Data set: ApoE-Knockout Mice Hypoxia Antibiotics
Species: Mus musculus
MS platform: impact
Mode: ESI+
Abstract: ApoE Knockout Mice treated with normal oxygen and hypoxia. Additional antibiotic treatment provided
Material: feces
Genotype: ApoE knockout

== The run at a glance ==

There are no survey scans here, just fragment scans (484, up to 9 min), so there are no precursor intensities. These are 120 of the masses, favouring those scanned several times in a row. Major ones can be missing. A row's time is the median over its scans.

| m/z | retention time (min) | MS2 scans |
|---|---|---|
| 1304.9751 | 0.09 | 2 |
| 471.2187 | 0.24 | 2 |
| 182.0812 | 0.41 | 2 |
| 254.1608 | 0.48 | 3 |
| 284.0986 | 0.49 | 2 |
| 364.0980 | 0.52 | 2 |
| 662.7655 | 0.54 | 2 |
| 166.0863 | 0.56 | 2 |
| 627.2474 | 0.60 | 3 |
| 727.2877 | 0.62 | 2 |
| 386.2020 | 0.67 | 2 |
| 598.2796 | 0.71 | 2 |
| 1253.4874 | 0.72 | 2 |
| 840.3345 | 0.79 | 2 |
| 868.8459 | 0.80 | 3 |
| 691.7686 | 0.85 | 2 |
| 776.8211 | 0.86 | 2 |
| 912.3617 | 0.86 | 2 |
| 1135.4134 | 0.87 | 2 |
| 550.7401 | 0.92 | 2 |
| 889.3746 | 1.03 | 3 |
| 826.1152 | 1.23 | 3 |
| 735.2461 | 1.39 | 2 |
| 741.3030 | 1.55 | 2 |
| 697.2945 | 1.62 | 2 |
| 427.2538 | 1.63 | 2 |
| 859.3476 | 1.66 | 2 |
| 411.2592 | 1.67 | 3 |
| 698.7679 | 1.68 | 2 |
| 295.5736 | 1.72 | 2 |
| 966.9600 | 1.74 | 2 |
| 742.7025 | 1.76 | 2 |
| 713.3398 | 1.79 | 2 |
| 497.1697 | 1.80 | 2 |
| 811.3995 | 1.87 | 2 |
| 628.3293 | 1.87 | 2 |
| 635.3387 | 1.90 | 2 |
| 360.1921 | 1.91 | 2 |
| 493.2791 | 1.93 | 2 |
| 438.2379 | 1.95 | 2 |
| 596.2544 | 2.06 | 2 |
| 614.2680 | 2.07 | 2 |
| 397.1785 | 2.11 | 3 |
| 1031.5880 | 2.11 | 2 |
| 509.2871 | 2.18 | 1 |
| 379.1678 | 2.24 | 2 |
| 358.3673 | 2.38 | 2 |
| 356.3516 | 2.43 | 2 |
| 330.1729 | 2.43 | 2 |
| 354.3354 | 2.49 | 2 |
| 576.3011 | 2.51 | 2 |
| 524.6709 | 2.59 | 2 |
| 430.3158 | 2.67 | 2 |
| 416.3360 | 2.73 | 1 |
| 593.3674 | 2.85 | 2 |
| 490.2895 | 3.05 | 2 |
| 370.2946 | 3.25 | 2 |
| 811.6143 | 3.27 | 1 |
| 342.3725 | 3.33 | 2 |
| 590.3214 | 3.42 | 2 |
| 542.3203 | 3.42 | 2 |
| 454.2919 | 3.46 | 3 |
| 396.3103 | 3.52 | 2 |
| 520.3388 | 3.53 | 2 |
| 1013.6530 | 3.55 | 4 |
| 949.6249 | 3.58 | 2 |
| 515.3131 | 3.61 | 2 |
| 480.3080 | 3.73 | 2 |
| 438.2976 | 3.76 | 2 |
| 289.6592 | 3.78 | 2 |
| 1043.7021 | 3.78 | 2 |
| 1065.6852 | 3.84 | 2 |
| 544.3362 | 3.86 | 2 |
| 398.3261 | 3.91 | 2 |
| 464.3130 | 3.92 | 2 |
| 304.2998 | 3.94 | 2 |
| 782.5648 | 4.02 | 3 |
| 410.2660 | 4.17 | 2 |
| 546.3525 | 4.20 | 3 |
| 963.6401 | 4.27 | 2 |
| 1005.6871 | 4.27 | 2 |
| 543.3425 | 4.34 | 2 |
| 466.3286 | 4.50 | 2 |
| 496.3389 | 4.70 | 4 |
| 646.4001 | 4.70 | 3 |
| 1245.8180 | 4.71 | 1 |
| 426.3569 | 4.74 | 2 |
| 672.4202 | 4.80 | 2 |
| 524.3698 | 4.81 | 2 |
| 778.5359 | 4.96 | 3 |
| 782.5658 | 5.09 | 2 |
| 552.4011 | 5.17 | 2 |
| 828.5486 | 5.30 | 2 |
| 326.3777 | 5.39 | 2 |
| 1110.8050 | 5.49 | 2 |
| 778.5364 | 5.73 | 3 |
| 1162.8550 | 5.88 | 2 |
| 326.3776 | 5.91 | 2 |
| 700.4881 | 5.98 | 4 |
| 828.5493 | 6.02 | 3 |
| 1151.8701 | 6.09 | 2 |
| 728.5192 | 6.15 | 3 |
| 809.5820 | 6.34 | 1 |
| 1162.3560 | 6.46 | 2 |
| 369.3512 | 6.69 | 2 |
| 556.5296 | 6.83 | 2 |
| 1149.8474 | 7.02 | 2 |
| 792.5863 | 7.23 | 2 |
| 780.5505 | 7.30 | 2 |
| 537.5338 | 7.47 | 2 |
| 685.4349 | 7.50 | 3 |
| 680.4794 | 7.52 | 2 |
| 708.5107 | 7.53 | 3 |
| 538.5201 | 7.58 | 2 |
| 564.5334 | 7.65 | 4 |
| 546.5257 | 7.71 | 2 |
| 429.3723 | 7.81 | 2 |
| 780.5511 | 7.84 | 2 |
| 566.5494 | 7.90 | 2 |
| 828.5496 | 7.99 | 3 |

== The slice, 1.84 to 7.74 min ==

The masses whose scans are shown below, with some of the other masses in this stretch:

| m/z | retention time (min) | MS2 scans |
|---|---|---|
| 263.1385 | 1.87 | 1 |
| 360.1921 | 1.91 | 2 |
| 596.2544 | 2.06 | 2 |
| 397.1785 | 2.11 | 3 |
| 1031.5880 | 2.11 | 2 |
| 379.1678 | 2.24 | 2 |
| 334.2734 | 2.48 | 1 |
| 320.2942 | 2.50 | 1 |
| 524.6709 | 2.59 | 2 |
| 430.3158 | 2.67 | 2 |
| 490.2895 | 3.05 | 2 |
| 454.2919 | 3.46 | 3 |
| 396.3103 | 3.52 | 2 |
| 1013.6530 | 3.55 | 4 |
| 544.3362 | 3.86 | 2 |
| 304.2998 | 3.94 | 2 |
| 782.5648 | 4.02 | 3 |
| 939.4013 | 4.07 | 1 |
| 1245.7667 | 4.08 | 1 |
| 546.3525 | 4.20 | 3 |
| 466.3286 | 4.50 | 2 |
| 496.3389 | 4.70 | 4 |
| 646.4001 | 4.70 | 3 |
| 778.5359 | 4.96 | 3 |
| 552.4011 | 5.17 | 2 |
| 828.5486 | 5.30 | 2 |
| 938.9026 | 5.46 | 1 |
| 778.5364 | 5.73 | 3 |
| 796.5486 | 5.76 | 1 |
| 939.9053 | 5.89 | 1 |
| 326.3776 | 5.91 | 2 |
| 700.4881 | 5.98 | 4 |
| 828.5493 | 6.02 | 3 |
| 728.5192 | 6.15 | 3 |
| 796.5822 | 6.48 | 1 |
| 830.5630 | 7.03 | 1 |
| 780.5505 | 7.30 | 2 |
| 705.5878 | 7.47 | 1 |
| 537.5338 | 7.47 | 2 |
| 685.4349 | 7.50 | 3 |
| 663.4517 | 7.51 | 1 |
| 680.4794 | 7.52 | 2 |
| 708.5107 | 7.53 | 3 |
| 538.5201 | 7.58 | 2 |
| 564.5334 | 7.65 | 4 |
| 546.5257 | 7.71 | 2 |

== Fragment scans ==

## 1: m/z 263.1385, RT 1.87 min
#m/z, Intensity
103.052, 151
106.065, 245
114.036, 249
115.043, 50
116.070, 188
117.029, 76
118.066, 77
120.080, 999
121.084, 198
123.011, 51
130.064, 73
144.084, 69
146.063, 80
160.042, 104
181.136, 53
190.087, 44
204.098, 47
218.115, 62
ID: Assigned product ions: 120.080 C8H10N+, 118.066 C8H8N+, 116.070 C5H10NO2+, 106.065 C7H8N+. C14H19N2O3+; most likely C14H18N2O3 as [M+H]+. No structure assigned. Estimated probability 0.93. Class: Carboxylic acids and derivatives.

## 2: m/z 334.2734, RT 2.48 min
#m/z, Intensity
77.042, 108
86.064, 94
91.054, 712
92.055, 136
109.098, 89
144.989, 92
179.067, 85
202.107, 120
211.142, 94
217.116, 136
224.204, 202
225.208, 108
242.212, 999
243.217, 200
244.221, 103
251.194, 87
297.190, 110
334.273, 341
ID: The ion is C21H36NO2+. Estimated probability 0.99.

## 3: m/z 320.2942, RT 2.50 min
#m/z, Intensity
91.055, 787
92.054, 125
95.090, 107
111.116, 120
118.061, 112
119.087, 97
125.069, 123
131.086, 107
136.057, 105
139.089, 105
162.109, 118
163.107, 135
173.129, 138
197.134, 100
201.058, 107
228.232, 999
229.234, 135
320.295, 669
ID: The ion is C21H38NO+. Estimated probability 0.91.
Candidates for C21H38NO [M]+, with the chance of each:
- 0.23 benzyl-(2-hydroxydodecyl)-dimethylazanium, CCCCCCCCCCC(O)C[N+](C)(C)Cc1ccccc1
- 0.77 none of these

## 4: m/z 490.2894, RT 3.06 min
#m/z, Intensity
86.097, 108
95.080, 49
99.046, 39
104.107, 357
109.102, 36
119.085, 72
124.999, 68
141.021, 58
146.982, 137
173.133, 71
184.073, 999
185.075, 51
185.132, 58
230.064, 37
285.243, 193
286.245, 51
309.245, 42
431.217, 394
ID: The ion is C22H46NNaO7P+. Estimated probability 0.98.

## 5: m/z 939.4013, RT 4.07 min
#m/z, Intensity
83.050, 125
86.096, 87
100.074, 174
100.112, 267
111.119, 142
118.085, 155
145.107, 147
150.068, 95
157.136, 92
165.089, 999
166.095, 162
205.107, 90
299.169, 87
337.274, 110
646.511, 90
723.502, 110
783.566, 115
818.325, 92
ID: Fragments with one fitting formula: 100.112 C6H14N+, 86.096 C5H12N+, 83.050 C5H7O+. No confident formula. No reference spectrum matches.

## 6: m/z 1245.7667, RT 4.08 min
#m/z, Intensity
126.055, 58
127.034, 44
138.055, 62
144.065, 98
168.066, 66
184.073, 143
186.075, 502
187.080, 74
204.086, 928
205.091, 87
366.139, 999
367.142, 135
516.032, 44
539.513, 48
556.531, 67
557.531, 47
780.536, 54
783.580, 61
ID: Fragments with one fitting formula: 168.066 C8H10NO3+, 144.065 C6H10NO3+, 138.055 C7H8NO2+, 126.055 C6H8NO2+. No confident formula. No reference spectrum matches.

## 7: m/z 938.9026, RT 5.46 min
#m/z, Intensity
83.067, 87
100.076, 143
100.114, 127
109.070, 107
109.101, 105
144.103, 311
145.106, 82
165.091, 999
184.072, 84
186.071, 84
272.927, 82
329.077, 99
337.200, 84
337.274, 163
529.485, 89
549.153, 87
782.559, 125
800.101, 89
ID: Fragments with one fitting formula: 165.091 C10H13O2+, 109.101 C8H13+, 100.076 C5H10NO+. No confident formula. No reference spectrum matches.

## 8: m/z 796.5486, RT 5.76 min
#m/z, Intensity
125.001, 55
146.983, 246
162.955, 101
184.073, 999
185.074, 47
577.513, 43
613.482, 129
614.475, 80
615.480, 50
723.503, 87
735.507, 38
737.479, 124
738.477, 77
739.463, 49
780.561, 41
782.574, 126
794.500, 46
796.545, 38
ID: C44H79NO9P+; most likely C44H78NO9P as [M+H]+. No structure assigned. Estimated probability 0.82.

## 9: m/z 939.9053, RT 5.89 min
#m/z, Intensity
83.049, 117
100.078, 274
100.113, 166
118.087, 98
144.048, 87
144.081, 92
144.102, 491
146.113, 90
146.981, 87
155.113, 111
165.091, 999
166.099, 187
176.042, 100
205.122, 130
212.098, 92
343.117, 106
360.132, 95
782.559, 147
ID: Fragments with one fitting formula: 144.102 C7H14NO2+, 144.081 C10H10N+. No confident formula. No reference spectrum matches.

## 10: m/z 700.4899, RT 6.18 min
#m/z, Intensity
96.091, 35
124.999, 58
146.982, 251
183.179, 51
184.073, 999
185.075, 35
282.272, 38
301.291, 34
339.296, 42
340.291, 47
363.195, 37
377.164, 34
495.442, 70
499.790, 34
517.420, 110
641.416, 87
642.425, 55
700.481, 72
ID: [M+H]+ of PC 30:3, C38H70NO8P. Estimated probability 0.92.

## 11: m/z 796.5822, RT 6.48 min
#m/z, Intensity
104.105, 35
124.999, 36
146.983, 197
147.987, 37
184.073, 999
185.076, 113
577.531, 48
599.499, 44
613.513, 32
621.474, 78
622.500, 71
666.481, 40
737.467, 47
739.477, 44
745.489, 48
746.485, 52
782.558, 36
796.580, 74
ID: Assigned ions: 577.531 C34H74O4P+, 184.073 C5H15NO4P+, 146.983 C4H4O4P+. Ion formula probably C45H83NO8P+.

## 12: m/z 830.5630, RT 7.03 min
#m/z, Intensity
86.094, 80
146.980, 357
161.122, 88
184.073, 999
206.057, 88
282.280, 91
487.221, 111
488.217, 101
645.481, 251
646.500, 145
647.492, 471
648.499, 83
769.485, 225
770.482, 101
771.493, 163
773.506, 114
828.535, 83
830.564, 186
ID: Ion formula probably C46H82NNaO8P+. A better scan would help confirm this. Estimated probability 0.85.

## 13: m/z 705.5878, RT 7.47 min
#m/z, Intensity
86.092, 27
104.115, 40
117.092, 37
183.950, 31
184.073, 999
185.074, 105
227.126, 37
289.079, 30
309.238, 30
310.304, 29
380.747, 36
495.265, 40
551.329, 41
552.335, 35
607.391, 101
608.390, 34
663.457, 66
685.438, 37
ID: Level 3: SM 34:0;O2 | C39H81N2O6P | [M+H]+.

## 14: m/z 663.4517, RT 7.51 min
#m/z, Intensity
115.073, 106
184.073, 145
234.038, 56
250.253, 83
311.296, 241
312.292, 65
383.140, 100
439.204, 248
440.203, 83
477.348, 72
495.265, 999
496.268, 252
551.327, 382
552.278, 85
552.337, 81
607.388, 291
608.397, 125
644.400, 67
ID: Fragments: 551.327 C34H48O4P+, 495.265 C30H40O4P+. [M+H]+ of C42H63O4P. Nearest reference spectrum Tris(2,4-di-tert-butylphenyl)phosphate, CC(C)(C)c1ccc(OP(=O)(Oc2ccc(C(C)(C)C)cc2C(C)(C)C)Oc2ccc(C(C)(C)C)cc2C(C)(C)C)c(C(C)(C)C)c1; the fit is partial, so an isomer is as likely.

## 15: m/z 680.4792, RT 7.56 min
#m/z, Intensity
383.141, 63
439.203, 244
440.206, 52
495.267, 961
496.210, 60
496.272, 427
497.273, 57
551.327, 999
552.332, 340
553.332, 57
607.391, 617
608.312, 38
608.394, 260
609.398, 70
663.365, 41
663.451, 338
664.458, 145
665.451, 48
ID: Appears at about the same time as scan 14, and the two masses fit one molecule, C42H63O4P, as [M+H]+ there and [M+NH4]+ here. Losses from the precursor: NH3 to 663.451. Fragment formulas: 663.451 C42H64O4P+, 607.391 C38H56O4P+, 551.327 C34H48O4P+, 495.267 C30H40O4P+, 439.203 C26H32O4P+, 383.141 C22H24O4P+. Likely Tris(2,4-di-tert-butylphenyl)phosphate, CC(C)(C)c1ccc(OP(=O)(Oc2ccc(C(C)(C)C)cc2C(C)(C)C)Oc2ccc(C(C)(C)C)cc2C(C)(C)C)c(C(C)(C)C)c1 (C42H63O4P, [M+NH4]+). Estimated probability 0.80.
Candidates for C42H63O4P [M+NH4]+, with the chance of each:
- 0.80 Tris(2,4-di-tert-butylphenyl)phosphate, CC(C)(C)c1ccc(OP(=O)(Oc2ccc(C(C)(C)C)cc2C(C)(C)C)Oc2ccc(C(C)(C)C)cc2C(C)(C)C)c(C(C)(C)C)c1
- 0.20 none of these

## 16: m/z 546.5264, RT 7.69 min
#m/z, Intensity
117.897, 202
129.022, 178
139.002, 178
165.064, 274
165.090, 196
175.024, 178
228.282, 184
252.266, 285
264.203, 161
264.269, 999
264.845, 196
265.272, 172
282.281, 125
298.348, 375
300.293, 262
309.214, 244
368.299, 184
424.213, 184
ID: ceramide; Cer 18:1;O2/18:1; C36H69NO3; [M+H-H2O]+. Double-bond positions are not determined.

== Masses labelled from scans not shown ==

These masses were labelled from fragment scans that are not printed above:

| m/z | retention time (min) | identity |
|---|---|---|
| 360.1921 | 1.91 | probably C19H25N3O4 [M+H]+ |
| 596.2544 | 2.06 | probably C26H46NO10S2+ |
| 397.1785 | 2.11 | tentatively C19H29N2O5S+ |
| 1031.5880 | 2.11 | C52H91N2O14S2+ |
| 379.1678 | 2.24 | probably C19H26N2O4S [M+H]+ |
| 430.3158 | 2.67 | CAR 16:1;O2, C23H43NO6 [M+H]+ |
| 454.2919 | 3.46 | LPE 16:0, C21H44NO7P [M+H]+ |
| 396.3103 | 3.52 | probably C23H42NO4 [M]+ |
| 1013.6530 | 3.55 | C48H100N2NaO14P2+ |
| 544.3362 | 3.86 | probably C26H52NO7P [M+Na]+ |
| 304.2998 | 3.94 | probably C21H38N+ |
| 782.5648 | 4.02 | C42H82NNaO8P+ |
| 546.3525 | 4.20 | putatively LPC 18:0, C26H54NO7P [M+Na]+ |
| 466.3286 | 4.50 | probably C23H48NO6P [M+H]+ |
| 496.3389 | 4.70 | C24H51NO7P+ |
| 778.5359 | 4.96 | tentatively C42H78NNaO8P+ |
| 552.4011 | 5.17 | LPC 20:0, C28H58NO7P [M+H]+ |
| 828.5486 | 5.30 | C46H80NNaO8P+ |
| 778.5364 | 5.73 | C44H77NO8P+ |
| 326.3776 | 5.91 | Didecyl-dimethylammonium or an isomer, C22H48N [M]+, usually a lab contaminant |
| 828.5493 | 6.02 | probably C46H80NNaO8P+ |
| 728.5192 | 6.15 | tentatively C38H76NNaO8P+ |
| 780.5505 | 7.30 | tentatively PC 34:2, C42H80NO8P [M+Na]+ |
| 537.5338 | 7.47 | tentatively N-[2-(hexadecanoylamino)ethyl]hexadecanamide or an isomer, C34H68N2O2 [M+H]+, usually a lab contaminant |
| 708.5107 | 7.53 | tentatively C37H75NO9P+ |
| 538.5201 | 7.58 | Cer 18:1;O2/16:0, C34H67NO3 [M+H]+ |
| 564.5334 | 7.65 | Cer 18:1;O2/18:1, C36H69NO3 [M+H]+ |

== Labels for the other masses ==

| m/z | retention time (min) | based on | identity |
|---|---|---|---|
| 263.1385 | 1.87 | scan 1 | probably C14H18N2O3 [M+H]+ |
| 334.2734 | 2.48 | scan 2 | C21H36NO2+ |
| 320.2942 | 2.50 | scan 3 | C21H38NO+ |
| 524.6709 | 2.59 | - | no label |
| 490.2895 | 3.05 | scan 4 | C22H46NNaO7P+ |
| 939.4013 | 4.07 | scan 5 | no label |
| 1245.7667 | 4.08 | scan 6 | no label |
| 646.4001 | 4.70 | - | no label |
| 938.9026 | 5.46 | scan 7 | no label |
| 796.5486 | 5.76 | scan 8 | probably C44H78NO9P [M+H]+ |
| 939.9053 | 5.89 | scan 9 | no label |
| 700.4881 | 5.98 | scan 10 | PC 30:3, C38H70NO8P [M+H]+ |
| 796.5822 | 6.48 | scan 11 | tentatively C45H83NO8P+ |
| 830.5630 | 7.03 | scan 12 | tentatively C46H82NNaO8P+ |
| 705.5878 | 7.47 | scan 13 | SM 34:0;O2, C39H81N2O6P [M+H]+ |
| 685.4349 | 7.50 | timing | probably [M+Na]+ of the molecule that gives 680.4794 (likely Tris(2,4-di-tert-butylphenyl)phosphate), usually a lab contaminant |
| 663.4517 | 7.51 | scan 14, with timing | probably [M+H]+ of the molecule that gives 680.4794 (likely Tris(2,4-di-tert-butylphenyl)phosphate), usually a lab contaminant |
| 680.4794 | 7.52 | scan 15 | likely Tris(2,4-di-tert-butylphenyl)phosphate, C42H63O4P [M+NH4]+, usually a lab contaminant |
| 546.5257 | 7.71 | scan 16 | Cer 18:1;O2/18:1, C36H69NO3 [M+H-H2O]+ |

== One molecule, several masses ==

- At 7.52 min, 3 masses probably come from one molecule, likely Tris(2,4-di-tert-butylphenyl)phosphate (C42H63O4P), usually a lab contaminant: 680.4794 [M+NH4]+, 663.4517 [M+H]+ and 685.4349 [M+Na]+.